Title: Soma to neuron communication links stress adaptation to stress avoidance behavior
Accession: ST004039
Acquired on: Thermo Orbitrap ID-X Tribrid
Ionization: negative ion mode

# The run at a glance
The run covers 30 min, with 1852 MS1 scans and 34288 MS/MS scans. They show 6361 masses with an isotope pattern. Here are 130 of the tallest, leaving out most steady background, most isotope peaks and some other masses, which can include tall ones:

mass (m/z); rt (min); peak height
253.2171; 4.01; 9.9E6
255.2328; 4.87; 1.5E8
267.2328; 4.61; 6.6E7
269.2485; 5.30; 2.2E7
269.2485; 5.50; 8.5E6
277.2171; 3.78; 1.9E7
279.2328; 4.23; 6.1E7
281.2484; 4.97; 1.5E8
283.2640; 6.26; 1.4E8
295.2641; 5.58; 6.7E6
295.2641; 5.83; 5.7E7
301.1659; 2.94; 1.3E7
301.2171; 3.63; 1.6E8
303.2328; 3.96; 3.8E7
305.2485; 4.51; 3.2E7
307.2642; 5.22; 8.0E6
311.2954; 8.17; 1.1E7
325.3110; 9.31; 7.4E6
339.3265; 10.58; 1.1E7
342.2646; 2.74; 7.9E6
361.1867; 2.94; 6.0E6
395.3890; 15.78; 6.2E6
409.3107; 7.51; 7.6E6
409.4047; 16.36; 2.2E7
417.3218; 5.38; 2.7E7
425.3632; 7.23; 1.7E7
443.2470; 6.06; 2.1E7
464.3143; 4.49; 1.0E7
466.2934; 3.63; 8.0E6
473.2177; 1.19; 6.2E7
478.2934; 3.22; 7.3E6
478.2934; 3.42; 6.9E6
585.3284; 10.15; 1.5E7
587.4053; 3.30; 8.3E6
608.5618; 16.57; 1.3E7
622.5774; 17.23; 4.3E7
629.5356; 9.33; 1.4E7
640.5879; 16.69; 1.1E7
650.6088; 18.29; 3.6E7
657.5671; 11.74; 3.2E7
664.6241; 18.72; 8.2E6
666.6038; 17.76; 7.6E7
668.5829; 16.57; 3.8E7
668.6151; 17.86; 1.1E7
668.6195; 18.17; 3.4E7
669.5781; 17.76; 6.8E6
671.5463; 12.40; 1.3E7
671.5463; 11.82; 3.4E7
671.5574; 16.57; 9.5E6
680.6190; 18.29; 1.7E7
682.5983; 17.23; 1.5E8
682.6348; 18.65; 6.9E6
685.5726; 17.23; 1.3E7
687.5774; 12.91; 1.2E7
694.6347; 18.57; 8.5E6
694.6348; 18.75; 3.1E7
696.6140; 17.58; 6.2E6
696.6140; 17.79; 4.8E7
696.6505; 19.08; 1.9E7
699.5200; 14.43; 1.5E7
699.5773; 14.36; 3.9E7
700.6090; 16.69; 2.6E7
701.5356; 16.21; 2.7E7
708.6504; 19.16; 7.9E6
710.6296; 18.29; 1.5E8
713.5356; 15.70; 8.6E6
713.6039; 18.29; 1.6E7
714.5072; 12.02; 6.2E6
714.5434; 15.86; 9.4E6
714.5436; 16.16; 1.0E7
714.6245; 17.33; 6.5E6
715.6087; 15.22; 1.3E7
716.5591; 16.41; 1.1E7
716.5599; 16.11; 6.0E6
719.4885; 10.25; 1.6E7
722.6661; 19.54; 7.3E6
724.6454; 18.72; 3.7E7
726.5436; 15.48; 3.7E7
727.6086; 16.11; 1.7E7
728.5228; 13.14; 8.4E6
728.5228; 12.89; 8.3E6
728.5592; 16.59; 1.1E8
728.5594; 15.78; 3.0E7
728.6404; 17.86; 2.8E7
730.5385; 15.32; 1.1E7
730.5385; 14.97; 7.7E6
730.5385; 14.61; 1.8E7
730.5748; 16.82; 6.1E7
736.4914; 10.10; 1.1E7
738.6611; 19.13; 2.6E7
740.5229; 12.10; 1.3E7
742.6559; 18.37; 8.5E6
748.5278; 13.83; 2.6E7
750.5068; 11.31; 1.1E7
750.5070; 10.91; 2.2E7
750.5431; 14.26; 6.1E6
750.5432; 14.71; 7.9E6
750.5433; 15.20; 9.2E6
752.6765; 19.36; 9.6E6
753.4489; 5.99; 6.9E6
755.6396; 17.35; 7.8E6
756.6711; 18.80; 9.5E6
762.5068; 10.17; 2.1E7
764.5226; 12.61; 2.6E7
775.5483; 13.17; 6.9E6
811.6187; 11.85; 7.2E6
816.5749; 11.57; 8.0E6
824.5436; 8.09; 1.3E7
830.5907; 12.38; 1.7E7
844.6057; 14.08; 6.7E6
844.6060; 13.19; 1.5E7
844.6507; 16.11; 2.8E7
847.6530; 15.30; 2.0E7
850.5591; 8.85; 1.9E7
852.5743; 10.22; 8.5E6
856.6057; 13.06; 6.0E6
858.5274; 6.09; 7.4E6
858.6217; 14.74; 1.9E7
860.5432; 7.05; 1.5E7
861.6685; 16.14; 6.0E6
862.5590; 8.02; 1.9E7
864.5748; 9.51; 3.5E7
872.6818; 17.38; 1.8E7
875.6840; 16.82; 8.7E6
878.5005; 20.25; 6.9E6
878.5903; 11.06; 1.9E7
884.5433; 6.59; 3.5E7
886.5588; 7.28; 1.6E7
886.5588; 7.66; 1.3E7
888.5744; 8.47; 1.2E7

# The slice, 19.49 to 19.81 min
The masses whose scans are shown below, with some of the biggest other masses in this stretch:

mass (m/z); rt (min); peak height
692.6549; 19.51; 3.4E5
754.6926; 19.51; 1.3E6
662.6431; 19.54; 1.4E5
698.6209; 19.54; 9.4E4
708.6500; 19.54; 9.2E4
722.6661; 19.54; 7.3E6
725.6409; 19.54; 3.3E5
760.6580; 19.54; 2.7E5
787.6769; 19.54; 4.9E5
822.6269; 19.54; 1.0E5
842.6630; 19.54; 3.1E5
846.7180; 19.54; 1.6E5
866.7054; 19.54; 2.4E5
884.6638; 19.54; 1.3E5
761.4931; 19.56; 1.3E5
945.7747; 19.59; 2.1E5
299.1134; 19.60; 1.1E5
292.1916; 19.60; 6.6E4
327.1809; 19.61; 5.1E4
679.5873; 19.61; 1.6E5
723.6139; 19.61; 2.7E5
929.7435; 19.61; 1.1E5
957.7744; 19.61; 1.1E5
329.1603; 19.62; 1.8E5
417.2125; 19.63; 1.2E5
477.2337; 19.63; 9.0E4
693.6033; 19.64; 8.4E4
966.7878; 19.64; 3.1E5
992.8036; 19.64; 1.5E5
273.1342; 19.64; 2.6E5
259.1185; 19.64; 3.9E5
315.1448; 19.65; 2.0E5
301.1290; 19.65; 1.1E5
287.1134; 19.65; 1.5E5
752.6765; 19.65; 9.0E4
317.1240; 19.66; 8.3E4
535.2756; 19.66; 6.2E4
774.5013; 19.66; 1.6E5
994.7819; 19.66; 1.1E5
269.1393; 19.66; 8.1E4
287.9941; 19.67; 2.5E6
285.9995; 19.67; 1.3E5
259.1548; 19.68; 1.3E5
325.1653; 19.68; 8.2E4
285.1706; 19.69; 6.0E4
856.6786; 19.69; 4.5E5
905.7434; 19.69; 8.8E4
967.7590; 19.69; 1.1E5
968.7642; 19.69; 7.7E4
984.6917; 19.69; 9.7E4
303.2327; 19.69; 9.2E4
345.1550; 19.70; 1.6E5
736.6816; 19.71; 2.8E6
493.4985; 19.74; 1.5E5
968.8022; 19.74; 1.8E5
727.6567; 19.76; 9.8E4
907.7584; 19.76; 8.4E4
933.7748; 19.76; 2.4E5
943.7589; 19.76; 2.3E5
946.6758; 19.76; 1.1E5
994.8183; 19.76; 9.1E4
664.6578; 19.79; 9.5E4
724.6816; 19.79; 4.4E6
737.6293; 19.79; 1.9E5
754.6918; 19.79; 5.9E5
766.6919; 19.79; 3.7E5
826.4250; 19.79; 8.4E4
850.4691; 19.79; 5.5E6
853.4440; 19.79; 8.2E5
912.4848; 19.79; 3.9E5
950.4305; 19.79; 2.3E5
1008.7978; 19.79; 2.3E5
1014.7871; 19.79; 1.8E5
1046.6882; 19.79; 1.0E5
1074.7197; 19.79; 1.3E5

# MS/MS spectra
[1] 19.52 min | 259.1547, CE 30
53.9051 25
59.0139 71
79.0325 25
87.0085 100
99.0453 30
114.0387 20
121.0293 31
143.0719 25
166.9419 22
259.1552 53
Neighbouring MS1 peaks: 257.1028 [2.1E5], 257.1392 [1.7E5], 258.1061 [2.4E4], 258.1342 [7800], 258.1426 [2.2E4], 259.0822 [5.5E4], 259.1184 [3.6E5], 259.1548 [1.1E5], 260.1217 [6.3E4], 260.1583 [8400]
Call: Ion formula C13H23O5-; adduct and structure open.
Annotated peaks:
- 59.0139: C2H3O2-
- 87.0085: C3H3O3-
- 99.0453: C5H7O2-
- 121.0293: C7H5O2-
- 143.0719: C7H11O3-
- 259.1552: C13H23O5- (precursor)

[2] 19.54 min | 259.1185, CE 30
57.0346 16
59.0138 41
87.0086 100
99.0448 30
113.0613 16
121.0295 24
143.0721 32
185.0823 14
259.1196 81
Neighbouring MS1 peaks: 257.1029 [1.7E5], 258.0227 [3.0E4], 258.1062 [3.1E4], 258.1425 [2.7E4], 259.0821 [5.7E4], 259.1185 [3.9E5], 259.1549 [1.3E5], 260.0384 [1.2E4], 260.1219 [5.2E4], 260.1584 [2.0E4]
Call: Ion formula C12H19O6-; adduct and structure open.
Annotated peaks:
- 57.0346: C3H5O-
- 59.0138: C2H3O2-
- 87.0086: C3H3O3-
- 99.0448: C5H7O2-
- 113.0613: C6H9O2-
- 121.0295: C7H5O2-
- 143.0721: C7H11O3-
- 185.0823: C9H13O4-
- 259.1196: C12H19O6- (precursor)

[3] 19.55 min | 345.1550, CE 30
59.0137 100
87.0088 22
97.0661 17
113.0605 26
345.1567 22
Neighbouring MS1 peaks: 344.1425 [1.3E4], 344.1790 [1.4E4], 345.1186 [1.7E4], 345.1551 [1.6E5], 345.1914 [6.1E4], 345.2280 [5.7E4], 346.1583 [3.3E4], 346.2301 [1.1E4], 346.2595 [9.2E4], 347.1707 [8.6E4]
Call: Ion formula C16H25O8-; adduct and structure open.
Annotated peaks:
- 59.0137: C2H3O2-
- 87.0088: C3H3O3-
- 97.0661: C6H9O-
- 113.0605: C6H9O2-
- 345.1567: C16H25O8- (precursor)

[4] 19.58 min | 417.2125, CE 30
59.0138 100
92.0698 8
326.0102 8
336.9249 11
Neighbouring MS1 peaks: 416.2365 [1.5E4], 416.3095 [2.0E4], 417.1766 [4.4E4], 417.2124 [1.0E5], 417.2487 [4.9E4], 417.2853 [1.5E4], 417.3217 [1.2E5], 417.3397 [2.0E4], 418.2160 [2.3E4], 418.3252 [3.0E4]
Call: Best ion formula, uncertain: C20H33O9-. The spectrum may be mixed.
Annotated peaks:
- 59.0138: C2H3O2-

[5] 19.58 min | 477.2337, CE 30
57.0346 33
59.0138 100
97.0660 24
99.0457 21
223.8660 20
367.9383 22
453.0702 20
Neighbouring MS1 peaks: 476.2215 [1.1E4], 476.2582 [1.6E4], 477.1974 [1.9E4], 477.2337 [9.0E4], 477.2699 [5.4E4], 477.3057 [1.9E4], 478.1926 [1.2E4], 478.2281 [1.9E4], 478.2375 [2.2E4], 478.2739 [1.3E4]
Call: Best ion formula, uncertain: C22H37O11-. The spectrum may be mixed.
Annotated peaks:
- 57.0346: C3H5O-
- 59.0138: C2H3O2-
- 97.0660: C6H9O-
- 99.0457: C5H7O2-

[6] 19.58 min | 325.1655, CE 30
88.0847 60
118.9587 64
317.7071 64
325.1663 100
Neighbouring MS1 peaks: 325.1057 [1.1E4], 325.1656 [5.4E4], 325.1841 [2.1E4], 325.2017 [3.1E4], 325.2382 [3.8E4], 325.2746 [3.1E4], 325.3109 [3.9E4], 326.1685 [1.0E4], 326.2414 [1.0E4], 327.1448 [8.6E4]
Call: Best ion formula, uncertain: C17H25O6-. This scan alone may not settle the call. The spectrum may be mixed.

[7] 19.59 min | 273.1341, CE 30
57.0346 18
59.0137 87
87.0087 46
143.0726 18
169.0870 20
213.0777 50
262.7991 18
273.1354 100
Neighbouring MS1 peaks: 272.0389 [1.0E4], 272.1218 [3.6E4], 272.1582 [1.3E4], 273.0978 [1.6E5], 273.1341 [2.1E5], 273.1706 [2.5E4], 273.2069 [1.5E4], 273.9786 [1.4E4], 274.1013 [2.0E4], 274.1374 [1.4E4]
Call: Ion formula C13H21O6-; adduct and structure open.
Annotated peaks:
- 57.0346: C3H5O-
- 59.0137: C2H3O2-
- 87.0087: C3H3O3-
- 169.0870: C9H13O3-
- 213.0777: C10H13O5-
- 273.1354: C13H21O6- (precursor)

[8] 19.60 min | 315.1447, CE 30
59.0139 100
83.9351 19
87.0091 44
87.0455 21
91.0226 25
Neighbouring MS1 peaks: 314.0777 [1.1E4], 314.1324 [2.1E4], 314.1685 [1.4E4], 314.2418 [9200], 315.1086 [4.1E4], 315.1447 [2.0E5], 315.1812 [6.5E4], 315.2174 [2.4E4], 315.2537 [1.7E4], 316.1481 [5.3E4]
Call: Ion formula C15H23O7-; adduct and structure open. This scan alone may not settle the call.
Annotated peaks:
- 59.0139: C2H3O2-
- 87.0091: C3H3O3-
- 87.0455: C4H7O2-

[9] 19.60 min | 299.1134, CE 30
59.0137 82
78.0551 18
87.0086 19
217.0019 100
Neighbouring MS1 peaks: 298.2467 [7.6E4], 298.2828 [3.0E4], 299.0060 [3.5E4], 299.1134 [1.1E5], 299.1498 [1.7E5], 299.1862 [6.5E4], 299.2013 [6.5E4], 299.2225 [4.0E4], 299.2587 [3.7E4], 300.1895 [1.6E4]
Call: Best ion formula, uncertain: C14H19O7-. This scan alone may not settle the call. The spectrum may be mixed.

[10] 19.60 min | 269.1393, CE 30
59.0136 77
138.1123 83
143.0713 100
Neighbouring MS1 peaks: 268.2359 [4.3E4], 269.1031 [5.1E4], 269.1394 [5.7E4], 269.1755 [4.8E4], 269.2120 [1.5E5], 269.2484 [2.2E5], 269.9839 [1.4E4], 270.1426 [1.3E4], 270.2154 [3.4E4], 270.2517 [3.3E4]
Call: Best ion formula, uncertain: C14H21O5-. The spectrum may be mixed.
Annotated peaks:
- 59.0136: C2H3O2-
- 143.0713: C7H11O3-

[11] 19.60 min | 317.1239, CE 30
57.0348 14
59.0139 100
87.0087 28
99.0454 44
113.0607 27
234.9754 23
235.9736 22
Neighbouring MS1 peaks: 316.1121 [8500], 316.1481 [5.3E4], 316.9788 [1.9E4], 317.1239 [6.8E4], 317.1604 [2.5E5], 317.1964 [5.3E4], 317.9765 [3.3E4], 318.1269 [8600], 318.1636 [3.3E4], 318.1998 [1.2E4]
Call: Ion formula C14H21O8-; adduct and structure open. This scan alone may not settle the call. The spectrum may be mixed.
Annotated peaks:
- 57.0348: C3H5O-
- 59.0139: C2H3O2-
- 87.0087: C3H3O3-
- 99.0454: C5H7O2-
- 113.0607: C6H9O2-

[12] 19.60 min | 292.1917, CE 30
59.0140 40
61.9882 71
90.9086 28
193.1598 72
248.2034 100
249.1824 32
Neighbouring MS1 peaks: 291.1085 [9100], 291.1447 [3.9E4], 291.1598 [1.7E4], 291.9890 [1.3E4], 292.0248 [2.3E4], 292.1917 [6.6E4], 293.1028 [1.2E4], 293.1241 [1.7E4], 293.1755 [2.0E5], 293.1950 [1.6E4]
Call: Best ion formula, uncertain: C17H26NO3-. This ion alone may not settle the call.
Annotated peaks:
- 59.0140: C2H3O2-
- 193.1598: C13H21O-

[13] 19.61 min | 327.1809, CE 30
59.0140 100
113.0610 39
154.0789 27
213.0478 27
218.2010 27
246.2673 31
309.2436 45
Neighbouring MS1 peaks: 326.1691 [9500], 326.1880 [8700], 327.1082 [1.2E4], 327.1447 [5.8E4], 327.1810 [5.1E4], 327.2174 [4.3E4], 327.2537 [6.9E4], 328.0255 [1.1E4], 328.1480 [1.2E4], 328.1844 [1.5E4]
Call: Best ion formula, uncertain: C17H27O6-. The spectrum may be mixed.
Annotated peaks:
- 59.0140: C2H3O2-
- 113.0610: C6H9O2-
- 154.0789: C12H10-•

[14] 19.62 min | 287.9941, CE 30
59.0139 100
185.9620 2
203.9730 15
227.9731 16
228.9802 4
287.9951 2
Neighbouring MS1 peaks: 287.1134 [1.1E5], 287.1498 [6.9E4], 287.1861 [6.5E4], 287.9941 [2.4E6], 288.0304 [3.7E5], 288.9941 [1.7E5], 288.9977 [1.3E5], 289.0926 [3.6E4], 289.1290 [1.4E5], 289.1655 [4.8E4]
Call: Precursor loses C2H4O2 to 227.9731. Formula: undetermined. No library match.

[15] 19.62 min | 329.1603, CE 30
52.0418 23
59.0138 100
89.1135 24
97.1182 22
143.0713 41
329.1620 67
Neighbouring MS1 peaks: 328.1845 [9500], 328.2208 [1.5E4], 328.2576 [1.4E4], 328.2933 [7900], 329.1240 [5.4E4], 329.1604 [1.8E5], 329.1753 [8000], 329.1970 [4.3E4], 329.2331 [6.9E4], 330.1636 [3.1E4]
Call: Best ion formula, uncertain: C16H25O7-. The spectrum may be mixed.
Annotated peaks:
- 59.0138: C2H3O2-
- 143.0713: C7H11O3-
- 329.1620: C16H25O7- (precursor)

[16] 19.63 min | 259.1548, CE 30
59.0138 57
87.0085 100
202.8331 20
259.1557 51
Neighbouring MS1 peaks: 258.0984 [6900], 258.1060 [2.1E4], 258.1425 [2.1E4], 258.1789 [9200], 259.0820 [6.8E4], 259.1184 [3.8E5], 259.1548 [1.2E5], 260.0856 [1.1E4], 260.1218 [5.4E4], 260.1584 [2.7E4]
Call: C13H23O5-; most likely C13H24O5 as [M-H]-. No structure assigned. The spectrum may be mixed.
Annotated peaks:
- 59.0138: C2H3O2-
- 87.0085: C3H3O3-
- 259.1557: C13H23O5- (precursor)

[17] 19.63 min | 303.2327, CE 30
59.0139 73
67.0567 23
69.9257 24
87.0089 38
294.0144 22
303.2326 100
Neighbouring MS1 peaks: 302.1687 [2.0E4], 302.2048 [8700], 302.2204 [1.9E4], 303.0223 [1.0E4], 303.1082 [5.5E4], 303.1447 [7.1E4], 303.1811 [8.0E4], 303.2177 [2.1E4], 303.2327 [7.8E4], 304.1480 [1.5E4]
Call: Ion formula C20H31O2-; adduct and structure open. This scan alone may not settle the call. The spectrum may be mixed.

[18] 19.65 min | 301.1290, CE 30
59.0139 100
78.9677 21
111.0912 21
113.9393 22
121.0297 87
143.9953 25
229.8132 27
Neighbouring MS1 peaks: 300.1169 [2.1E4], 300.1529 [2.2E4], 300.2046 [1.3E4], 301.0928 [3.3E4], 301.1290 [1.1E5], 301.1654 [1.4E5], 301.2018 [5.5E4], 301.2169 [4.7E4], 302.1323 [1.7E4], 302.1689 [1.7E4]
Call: Ion formula C14H21O7-; adduct and structure open. This scan alone may not settle the call. The spectrum may be mixed.
Annotated peaks:
- 59.0139: C2H3O2-
- 121.0297: C7H5O2-

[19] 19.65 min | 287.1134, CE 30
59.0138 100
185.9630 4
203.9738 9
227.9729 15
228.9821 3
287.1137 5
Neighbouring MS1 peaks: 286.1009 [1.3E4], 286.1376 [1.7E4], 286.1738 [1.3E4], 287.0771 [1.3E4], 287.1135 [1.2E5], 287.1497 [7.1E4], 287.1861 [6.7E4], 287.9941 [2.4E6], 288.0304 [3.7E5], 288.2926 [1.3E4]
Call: Best ion formula, uncertain: C13H19O7-. The spectrum may be mixed.
Annotated peaks:
- 59.0138: C2H3O2-
- 287.1137: C13H19O7- (precursor)

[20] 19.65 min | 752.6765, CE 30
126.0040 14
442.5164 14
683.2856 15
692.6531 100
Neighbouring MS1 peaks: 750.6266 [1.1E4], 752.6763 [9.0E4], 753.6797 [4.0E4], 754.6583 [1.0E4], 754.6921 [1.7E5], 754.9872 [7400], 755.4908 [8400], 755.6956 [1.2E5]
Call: Ion formula C46H90NO6-; adduct and structure open.

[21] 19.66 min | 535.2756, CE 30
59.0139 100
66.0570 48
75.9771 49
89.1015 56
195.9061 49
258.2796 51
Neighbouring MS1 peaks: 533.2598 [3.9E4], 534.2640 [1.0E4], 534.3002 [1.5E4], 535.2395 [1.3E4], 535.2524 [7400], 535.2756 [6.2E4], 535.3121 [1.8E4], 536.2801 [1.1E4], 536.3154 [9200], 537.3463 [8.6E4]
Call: Best ion formula, uncertain: C25H43O12-. This ion alone may not settle the call. Some main peaks are unassigned, so the spectrum may be mixed.

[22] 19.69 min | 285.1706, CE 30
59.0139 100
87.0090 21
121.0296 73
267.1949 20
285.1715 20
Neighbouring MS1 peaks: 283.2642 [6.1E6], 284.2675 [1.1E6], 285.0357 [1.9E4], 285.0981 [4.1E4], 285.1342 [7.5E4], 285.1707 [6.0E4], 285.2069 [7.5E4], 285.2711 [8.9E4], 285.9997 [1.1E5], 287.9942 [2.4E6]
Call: Best ion formula, uncertain: C15H25O5-. The spectrum may be mixed.
Annotated peaks:
- 59.0139: C2H3O2-
- 87.0090: C3H3O3-
- 121.0296: C7H5O2-
- 285.1715: C15H25O5- (precursor)

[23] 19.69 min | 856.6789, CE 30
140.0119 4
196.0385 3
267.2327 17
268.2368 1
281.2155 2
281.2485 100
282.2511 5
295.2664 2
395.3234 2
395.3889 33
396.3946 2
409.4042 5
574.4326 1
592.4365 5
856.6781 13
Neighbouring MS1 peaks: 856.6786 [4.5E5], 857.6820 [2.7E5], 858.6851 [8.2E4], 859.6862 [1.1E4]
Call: Lipid: PE 18:1_26:0 (C49H96NO8P, [M-H]-).
Annotated peaks:
- 140.0119: C2H7NO4P-
- 267.2327: C17H31O2-
- 281.2485: C18H33O2-
- 395.3889: C26H51O2-
- 409.4042: C27H53O2-
- 856.6781: C49H95NO8P- (precursor)

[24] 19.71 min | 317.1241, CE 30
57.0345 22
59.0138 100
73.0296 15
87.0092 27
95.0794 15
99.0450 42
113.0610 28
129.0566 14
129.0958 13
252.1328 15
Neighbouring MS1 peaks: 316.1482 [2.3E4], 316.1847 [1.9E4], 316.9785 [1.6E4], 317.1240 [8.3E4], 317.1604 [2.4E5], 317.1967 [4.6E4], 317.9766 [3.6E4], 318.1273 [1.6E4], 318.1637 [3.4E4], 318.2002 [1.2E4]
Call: Best ion formula, uncertain: C14H21O8-. The spectrum may be mixed.
Annotated peaks:
- 57.0345: C3H5O-
- 59.0138: C2H3O2-
- 73.0296: C3H5O2-
- 87.0092: C3H3O3-
- 99.0450: C5H7O2-
- 113.0610: C6H9O2-
- 129.0566: C6H9O3-

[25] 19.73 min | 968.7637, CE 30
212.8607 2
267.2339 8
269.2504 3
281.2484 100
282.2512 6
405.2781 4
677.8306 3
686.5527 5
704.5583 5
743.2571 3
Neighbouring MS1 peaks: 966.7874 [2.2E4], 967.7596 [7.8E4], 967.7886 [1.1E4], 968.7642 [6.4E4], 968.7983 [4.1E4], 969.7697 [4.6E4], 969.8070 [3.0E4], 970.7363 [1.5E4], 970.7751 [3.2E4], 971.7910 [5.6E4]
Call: C56H107NO9P-; most likely C56H108NO9P as [M-H]-. No structure assigned.
Ranked candidates for C56H108NO9P [M-H]-:
- CCCCCCC=CCCCCCCCCCC(=O)OCC(COP(=O)(O)OCCNC(=O)CCCCCCCCCCCCCCC)OC(=O)CCCCCCCCCCCCCCCC, p=0.09
- CCCCCCCCC=CCCCCCCCC(=O)OC(COC(=O)CCCCCCCCCCCCCCCC)COP(=O)(O)OCCNC(=O)CCCCCCCCCCCCCCC, p=0.07
- none of these, p=0.84
Annotated peaks:
- 281.2484: C18H33O2-
- 704.5583: C39H79NO7P-

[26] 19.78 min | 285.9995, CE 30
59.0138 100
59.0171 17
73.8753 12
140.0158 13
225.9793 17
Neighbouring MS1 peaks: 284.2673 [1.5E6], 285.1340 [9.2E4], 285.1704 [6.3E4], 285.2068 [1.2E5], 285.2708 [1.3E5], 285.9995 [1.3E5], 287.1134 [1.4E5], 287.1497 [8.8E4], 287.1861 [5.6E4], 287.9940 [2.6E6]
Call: Candidate ion formulas, none certain: C6H10ClN3O6P- 0.09. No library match. The spectrum may be mixed.

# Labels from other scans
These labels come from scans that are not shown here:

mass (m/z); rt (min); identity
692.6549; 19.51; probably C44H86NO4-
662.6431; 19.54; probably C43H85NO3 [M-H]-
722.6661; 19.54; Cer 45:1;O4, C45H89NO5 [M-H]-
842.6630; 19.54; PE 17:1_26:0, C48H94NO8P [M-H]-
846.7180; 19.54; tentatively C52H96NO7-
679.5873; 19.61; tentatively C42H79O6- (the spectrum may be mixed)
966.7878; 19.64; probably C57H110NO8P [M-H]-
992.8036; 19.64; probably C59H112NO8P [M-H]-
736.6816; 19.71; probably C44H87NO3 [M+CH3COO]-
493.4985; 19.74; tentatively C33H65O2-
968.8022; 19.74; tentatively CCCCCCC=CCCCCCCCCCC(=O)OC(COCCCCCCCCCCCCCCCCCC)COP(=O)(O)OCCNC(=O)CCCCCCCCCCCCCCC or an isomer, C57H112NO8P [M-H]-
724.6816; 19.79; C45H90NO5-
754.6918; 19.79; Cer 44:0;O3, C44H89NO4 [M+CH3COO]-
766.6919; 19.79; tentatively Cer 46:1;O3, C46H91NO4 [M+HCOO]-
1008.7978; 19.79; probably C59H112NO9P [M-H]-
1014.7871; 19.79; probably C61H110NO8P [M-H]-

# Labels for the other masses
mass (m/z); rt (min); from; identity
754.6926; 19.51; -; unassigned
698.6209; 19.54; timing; probably [M+Cl]- of the molecule that gives 662.6431 (C43H85NO3)
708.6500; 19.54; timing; probably [M+HCOO]- of the molecule that gives 662.6431 (C43H85NO3)
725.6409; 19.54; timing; probably [M+NO3]- of the molecule that gives 662.6431 (C43H85NO3)
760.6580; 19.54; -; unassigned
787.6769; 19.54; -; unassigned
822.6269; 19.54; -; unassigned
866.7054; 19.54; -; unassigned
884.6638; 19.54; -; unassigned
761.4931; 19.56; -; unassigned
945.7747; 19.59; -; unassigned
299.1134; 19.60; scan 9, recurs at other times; tentatively C14H19O7- (the spectrum may be mixed) (perhaps background, or a peak's tail)
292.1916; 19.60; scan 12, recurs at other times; tentatively C17H26NO3- (perhaps background, or a peak's tail)
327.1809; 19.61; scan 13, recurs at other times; tentatively C17H27O6- (the spectrum may be mixed) (perhaps background, or a peak's tail)
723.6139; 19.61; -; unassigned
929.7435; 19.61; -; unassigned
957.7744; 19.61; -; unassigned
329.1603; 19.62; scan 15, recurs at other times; tentatively C16H25O7- (the spectrum may be mixed) (perhaps background, or a peak's tail)
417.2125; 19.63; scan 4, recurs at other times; tentatively C20H33O9- (the spectrum may be mixed) (perhaps background, or a peak's tail)
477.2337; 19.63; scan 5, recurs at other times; tentatively C22H37O11- (the spectrum may be mixed) (perhaps background, or a peak's tail)
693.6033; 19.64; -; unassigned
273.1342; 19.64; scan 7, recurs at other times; C13H21O6- (perhaps background, or a peak's tail)
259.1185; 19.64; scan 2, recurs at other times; C12H19O6- (perhaps background, or a peak's tail)
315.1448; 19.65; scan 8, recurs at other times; probably C15H23O7- (perhaps background, or a peak's tail)
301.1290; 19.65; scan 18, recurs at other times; probably C14H21O7- (the spectrum may be mixed) (perhaps background, or a peak's tail)
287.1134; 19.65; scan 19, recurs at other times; tentatively C13H19O7- (the spectrum may be mixed) (perhaps background, or a peak's tail)
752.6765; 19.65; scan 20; probably C46H90NO6-
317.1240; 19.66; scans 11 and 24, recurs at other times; probably C14H21O8- (the spectrum may be mixed) (perhaps background, or a peak's tail)
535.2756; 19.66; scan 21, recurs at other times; tentatively C25H43O12- (the spectrum may be mixed) (perhaps background, or a peak's tail)
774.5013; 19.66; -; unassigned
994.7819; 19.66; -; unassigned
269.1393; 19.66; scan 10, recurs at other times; tentatively C14H21O5- (the spectrum may be mixed) (perhaps background, or a peak's tail)
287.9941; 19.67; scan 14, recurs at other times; unassigned (perhaps background, or a peak's tail)
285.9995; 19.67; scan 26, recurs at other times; unassigned (perhaps background, or a peak's tail)
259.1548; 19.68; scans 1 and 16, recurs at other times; probably C13H24O5 [M-H]- (the spectrum may be mixed) (perhaps background, or a peak's tail)
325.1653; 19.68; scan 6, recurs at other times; tentatively C17H25O6- (the spectrum may be mixed) (perhaps background, or a peak's tail)
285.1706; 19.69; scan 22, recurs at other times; tentatively C15H25O5- (the spectrum may be mixed) (perhaps background, or a peak's tail)
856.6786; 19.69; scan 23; PE 18:1_26:0, C49H96NO8P [M-H]-
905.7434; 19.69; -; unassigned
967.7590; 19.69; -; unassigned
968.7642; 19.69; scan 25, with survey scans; probably an isotope peak of 967.7590, and not the ion that its scan alone suggests
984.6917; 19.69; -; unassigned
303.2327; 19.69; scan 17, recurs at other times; probably C20H31O2- (the spectrum may be mixed) (perhaps background, or a peak's tail)
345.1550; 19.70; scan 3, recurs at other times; C16H25O8- (perhaps background, or a peak's tail)
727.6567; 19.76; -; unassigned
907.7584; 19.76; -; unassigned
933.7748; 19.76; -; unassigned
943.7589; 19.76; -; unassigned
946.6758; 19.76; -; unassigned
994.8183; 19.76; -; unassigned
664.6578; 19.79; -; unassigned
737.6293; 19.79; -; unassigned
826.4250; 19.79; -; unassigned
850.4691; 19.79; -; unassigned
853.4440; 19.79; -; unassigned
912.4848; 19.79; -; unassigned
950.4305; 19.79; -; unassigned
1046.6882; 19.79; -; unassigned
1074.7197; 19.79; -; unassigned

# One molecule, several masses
- At 19.54 min, 4 masses probably come from one molecule, C43H85NO3: 662.6431 [M-H]-, 708.6500 [M+HCOO]-, 698.6209 [M+Cl]- and 725.6409 [M+NO3]-.